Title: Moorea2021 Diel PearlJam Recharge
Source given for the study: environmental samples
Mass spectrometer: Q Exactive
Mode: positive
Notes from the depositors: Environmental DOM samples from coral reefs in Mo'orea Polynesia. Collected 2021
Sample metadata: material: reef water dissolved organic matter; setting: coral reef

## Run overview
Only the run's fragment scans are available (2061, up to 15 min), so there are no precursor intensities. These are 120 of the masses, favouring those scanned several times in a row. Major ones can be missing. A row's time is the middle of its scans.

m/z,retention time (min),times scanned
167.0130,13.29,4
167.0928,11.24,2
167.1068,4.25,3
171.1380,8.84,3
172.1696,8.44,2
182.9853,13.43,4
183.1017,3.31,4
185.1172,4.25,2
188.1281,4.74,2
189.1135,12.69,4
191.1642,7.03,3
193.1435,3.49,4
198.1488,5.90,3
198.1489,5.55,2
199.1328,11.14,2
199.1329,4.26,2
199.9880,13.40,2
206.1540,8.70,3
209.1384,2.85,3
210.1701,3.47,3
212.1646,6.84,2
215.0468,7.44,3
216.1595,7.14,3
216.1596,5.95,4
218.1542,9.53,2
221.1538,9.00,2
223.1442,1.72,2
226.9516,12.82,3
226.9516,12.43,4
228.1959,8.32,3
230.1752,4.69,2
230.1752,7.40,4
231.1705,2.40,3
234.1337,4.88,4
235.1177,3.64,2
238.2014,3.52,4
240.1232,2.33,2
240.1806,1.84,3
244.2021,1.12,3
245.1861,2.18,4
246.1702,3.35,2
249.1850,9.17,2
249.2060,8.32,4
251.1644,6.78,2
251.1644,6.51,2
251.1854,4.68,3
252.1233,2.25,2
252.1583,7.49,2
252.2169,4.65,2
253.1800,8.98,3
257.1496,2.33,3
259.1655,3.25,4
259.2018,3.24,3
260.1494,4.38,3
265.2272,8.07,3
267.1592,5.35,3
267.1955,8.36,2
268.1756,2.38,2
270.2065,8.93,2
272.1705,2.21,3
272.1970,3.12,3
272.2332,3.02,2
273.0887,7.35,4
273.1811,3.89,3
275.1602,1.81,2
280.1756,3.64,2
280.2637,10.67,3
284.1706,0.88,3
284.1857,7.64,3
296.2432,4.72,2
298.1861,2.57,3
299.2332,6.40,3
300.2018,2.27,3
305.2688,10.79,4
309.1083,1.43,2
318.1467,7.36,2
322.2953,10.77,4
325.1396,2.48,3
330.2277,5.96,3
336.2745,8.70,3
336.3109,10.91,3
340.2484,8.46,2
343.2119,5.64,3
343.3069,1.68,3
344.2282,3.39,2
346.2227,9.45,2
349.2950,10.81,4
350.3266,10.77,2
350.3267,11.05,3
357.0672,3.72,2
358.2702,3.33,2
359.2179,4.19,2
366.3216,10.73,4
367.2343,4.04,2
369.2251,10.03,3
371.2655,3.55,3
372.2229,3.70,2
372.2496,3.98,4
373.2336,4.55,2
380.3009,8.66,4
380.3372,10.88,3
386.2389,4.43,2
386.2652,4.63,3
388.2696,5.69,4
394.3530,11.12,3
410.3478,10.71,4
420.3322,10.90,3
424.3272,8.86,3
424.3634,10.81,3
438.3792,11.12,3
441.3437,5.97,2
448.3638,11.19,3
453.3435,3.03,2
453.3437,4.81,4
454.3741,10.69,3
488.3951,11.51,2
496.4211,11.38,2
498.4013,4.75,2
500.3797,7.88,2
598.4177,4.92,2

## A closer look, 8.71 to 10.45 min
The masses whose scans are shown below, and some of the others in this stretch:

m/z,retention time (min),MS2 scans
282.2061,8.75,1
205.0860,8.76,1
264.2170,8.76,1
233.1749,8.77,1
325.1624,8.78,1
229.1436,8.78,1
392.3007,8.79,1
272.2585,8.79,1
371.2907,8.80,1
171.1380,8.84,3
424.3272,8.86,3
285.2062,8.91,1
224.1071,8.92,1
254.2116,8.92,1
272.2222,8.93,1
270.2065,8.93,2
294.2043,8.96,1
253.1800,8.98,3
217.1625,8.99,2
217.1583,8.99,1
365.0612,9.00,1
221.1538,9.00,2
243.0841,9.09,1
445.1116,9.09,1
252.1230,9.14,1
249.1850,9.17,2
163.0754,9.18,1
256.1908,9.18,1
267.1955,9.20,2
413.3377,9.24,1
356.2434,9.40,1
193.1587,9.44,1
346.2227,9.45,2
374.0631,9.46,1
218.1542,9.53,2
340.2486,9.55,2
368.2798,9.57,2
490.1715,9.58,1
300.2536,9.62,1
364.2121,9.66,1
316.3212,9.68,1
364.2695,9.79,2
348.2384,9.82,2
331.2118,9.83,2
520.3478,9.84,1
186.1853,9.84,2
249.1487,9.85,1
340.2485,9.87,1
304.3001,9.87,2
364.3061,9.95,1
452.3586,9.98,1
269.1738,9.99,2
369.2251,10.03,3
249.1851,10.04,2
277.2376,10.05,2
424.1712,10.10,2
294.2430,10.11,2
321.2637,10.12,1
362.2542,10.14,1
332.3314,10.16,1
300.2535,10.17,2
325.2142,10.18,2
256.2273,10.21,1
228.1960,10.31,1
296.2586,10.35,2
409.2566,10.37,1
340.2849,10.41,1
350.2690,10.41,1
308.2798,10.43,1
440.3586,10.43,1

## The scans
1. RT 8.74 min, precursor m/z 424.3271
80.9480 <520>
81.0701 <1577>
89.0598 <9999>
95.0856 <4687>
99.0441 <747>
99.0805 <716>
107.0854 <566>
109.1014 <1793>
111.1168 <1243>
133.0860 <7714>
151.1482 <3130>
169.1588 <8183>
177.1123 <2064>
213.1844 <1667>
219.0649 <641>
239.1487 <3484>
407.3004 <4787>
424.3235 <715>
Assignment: C21H46NO7+; most likely C21H42O7 as [M+NH4]+. No structure assigned.

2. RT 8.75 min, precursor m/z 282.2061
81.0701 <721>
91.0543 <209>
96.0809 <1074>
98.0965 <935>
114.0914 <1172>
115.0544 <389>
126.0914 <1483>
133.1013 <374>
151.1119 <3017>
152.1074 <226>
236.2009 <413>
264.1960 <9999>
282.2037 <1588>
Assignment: Assigned ions: 264.1960 C16H26NO2+, 151.1119 C10H15O+, 126.0914 C7H12NO+, 114.0914 C6H12NO+, 98.0965 C6H12N+, 96.0809 C6H10N+. Composition C16H28NO3+; not identified further.

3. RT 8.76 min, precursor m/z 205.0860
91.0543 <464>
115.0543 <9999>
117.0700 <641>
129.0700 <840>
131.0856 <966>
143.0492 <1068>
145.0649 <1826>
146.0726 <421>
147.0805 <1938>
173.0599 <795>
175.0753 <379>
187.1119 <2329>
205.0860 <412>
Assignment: Composition C12H13O3+; not identified further.

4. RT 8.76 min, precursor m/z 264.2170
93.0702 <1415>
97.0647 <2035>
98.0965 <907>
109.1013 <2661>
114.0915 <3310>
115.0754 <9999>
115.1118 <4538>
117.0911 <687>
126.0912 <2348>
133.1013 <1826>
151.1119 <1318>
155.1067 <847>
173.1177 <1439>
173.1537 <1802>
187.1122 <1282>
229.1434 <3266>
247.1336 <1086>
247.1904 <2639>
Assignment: Mass differences fit NH3 to 247.1904, C3H9NO2 to 173.1537. Peaks explained: 115.1118 C7H15O+, 115.0754 C6H11O2+, 114.0915 C6H12NO+. Ion formula probably C13H30NO4+.

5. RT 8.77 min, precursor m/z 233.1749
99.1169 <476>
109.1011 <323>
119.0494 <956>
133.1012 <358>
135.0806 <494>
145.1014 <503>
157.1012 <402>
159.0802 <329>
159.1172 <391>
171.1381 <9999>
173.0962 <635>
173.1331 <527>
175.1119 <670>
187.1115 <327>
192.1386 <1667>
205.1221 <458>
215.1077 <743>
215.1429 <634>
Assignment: C12H25O4+; most likely C12H24O4 as [M+H]+. No structure assigned.

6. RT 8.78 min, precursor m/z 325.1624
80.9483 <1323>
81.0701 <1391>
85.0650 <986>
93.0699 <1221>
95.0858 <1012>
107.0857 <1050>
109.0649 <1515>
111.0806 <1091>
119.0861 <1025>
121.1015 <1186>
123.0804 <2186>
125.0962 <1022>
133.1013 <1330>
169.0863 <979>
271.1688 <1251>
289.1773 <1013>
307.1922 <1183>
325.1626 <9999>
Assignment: C15H26NaO6+; most likely C15H26O6 as [M+Na]+. No structure assigned. This ion alone may not settle the call.

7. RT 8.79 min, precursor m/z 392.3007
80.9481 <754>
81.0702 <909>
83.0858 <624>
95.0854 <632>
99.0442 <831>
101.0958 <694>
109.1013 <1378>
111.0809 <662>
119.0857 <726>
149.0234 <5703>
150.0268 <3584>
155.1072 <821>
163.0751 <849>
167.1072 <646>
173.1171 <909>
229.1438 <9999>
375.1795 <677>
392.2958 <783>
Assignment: Low-mass fragments fit 173.1171 C9H17O3+, 155.1072 C9H15O2+, 109.1013 C8H13+, 99.0442 C5H7O2+, 81.0702 C6H9+.

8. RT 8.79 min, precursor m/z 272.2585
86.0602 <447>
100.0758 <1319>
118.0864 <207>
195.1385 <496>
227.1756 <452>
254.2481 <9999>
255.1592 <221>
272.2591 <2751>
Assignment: C16H34NO2+; most likely C16H33NO2 as [M+H]+. No structure assigned.

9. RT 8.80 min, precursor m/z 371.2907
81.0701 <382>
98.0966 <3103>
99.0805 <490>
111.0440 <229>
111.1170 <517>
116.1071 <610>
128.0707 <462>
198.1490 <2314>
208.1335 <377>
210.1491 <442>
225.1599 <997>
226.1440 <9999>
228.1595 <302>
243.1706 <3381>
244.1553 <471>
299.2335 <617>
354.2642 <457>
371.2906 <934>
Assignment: Composition C20H39N2O4+; not identified further.

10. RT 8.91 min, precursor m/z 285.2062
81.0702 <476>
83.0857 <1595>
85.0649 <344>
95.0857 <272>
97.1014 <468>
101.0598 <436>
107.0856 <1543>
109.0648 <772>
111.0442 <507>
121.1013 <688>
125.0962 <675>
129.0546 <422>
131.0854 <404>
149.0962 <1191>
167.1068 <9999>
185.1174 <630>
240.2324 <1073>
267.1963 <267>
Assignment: Composition C16H29O4+; not identified further.

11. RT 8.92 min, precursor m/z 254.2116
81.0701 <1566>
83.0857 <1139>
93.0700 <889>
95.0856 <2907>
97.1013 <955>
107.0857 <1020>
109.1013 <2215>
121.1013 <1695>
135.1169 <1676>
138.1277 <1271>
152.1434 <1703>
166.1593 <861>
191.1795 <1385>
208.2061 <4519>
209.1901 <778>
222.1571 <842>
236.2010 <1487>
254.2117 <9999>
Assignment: Composition C15H28NO2+; not identified further.

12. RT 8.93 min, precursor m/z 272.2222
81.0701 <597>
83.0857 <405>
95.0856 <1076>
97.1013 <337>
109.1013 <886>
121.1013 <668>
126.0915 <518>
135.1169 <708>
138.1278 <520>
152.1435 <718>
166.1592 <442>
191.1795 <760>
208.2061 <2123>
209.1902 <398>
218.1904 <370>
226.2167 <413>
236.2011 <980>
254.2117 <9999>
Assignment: C15H30NO3+; most likely C15H29NO3 as [M+H]+. No structure assigned.
Ranked candidates for C15H29NO3 [M+H]+: 15-amino-15-oxopentadecanoic acid, NC(=O)CCCCCCCCCCCCCC(=O)O (in silico) 0.16; other 0.84

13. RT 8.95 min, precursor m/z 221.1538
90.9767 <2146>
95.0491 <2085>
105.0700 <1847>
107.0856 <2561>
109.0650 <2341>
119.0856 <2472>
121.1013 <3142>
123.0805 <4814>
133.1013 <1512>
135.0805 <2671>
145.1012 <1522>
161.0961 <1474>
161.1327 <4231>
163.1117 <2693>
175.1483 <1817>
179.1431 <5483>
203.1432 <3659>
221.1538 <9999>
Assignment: Assigned ions: 203.1432 C14H19O+, 179.1431 C12H19O+, 163.1117 C11H15O+, 161.1327 C12H17+, 123.0805 C8H11O+, 121.1013 C9H13+. Composition C14H21O2+; not identified further.

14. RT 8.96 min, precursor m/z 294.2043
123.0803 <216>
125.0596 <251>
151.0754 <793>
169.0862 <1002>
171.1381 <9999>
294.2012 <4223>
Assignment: Comes out with scan 12, and the two masses fit one molecule, C15H29NO3, as [M+H]+ there and [M+Na]+ here. So this ion is probably C15H29NNaO3+.

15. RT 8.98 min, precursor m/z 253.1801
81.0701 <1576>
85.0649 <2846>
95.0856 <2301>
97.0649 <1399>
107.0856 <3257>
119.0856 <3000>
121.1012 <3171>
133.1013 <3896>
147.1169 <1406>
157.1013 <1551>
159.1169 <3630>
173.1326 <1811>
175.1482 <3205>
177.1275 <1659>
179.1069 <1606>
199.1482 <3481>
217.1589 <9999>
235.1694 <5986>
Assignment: Composition C15H25O3+; not identified further.

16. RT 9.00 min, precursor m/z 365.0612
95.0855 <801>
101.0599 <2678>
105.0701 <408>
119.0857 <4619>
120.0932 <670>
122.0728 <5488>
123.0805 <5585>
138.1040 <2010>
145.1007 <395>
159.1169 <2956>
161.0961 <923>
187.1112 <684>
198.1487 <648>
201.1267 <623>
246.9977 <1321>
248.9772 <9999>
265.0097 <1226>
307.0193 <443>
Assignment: Low-mass fragments fit 159.1169 C12H15+, 123.0805 C8H11O+, 119.0857 C9H11+, 101.0599 C5H9O2+, 95.0855 C7H11+. Formula candidates: C15H18BrN4O2+, score 0.29.

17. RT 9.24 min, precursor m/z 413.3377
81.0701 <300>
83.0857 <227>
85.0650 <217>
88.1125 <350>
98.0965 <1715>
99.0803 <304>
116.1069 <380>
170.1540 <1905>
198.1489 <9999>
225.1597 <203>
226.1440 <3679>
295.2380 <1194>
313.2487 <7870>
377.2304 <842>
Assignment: Composition C23H45N2O4+; not identified further.

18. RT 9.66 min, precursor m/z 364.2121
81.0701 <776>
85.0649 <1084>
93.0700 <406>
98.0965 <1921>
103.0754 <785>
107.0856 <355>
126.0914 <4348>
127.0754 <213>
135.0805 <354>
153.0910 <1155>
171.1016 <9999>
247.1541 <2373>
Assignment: Composition C20H30NO5+; not identified further.

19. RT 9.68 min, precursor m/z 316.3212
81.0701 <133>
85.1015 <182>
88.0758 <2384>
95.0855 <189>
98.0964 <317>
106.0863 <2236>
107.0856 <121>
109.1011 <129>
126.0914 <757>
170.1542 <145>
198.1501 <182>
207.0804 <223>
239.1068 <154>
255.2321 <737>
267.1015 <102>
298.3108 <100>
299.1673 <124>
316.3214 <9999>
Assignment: Fragments: 170.1542 C10H20NO+, 95.0855 C7H11+, 85.1015 C6H13+, 81.0701 C6H9+. Composition C19H42NO2+; not identified further.

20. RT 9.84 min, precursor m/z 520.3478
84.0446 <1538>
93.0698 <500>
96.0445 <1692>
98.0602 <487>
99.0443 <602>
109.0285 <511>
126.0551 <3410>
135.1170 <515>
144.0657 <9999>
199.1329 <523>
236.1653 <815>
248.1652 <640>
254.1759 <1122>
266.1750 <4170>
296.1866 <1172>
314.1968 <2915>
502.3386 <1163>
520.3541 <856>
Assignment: Fragment formulas: 266.1750 C15H24NO3+, 144.0657 C6H10NO3+, 126.0551 C6H8NO2+. C26H50NO9+; most likely C26H49NO9 as [M+H]+. No structure assigned.

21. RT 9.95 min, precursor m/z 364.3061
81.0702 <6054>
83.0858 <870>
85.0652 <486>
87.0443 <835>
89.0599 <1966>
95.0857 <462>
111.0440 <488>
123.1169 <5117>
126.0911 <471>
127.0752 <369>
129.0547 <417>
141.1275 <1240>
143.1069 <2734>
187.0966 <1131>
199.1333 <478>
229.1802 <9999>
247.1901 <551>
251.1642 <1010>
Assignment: Ion formula probably C19H42NO5+. This ion alone may not settle the call.

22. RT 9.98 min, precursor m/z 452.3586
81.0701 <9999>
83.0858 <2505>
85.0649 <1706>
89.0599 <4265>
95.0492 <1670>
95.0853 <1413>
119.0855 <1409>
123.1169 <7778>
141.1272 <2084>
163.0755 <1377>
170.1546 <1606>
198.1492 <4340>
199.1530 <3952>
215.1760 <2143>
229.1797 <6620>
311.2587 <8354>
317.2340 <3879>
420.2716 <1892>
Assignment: Ion formula probably C23H50NO7+. This ion alone may not settle the call.

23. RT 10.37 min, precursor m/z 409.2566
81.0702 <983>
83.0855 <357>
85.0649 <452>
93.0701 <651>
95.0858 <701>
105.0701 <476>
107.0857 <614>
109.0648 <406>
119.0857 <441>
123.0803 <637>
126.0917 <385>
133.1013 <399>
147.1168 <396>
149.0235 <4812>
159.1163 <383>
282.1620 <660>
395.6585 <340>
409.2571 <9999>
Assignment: Low-mass fragments fit 123.0803 C8H11O+, 107.0857 C8H11+, 95.0858 C7H11+, 93.0701 C7H9+, 81.0702 C6H9+. Formula candidates: C21H38NaO6+, score 0.08.

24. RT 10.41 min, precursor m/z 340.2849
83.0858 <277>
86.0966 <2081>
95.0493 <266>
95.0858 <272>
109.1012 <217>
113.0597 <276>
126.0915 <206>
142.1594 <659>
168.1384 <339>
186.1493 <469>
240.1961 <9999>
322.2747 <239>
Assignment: Composition C20H38NO3+; not identified further.

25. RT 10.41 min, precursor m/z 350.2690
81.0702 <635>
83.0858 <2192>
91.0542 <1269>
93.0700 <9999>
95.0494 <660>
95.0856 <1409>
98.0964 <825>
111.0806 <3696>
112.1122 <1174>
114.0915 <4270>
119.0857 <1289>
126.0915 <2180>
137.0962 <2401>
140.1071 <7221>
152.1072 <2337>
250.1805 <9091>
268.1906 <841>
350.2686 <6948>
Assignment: Fragments: 250.1805 C15H24NO2+, 140.1071 C8H14NO+, 114.0915 C6H12NO+, 93.0700 C7H9+. Composition C21H36NO3+; not identified further.

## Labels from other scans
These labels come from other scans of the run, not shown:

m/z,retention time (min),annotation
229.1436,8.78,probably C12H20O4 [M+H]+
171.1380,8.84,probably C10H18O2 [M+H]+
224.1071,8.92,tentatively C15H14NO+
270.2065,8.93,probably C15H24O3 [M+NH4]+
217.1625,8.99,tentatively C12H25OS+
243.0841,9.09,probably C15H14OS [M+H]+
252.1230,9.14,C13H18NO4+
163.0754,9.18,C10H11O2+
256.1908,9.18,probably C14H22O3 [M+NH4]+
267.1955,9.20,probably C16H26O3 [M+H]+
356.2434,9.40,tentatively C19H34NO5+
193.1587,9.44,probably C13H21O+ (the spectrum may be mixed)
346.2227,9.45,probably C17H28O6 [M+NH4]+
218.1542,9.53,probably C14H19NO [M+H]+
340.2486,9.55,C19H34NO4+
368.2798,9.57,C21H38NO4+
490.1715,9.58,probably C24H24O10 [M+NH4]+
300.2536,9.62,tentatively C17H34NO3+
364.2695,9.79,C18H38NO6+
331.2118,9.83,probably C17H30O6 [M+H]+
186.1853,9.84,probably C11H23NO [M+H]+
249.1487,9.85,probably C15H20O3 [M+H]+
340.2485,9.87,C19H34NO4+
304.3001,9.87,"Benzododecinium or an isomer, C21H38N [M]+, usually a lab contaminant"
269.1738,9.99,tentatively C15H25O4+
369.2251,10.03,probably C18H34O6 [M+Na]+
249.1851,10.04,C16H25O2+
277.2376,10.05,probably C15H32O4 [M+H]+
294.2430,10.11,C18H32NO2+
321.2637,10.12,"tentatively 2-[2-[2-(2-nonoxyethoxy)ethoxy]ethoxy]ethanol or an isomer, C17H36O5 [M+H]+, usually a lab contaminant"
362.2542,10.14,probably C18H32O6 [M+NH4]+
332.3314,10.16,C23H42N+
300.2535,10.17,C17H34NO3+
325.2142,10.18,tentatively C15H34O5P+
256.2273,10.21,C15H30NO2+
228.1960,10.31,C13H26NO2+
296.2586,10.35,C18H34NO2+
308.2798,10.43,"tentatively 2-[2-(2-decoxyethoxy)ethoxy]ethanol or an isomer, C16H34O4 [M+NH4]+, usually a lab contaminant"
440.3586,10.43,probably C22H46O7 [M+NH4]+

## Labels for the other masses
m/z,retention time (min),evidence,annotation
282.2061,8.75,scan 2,C16H28NO3+
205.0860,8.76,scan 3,C12H13O3+
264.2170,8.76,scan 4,tentatively C13H30NO4+
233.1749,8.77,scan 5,probably C12H24O4 [M+H]+
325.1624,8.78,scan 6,probably C15H26O6 [M+Na]+
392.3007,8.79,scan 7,unassigned
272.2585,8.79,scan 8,probably C16H33NO2 [M+H]+
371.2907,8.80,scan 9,C20H39N2O4+
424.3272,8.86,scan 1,probably C21H42O7 [M+NH4]+
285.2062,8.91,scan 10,C16H29O4+
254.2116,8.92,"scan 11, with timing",probably [M+H-H2O]+ of the molecule that gives 272.2222 (C15H29NO3)
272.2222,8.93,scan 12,probably C15H29NO3 [M+H]+
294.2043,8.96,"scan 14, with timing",probably [M+Na]+ of the molecule that gives 272.2222 (C15H29NO3)
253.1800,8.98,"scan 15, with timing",probably [M+H]+ of the molecule that gives 270.2065 (C15H24O3)
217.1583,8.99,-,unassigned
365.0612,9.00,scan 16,unassigned
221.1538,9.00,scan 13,C14H21O2+
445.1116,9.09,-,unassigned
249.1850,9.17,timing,probably [M+H-H2O]+ of the molecule that gives 267.1955 (C16H26O3)
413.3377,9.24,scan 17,C23H45N2O4+
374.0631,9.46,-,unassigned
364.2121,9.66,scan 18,C20H30NO5+
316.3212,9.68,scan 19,C19H42NO2+
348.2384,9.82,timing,probably [M+NH4]+ of the molecule that gives 331.2118 (C17H30O6)
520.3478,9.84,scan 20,probably C26H49NO9 [M+H]+
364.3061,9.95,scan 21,tentatively C19H42NO5+
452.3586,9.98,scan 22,tentatively C23H50NO7+
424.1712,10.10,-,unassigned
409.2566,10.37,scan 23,unassigned
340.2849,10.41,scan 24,C20H38NO3+
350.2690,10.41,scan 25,C21H36NO3+

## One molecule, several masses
- At 8.93 min, 3 masses probably come from one molecule, C15H29NO3: 272.2222 [M+H]+, 294.2043 [M+Na]+ and 254.2116 [M+H-H2O]+.
- At 8.93 min, 2 masses probably come from one molecule, C15H24O3: 270.2065 [M+NH4]+ and 253.1800 [M+H]+.
- At 9.20 min, 2 masses probably come from one molecule, C16H26O3: 267.1955 [M+H]+ and 249.1850 [M+H-H2O]+.
- At 9.83 min, 2 masses probably come from one molecule, C17H30O6: 331.2118 [M+H]+ and 348.2384 [M+NH4]+.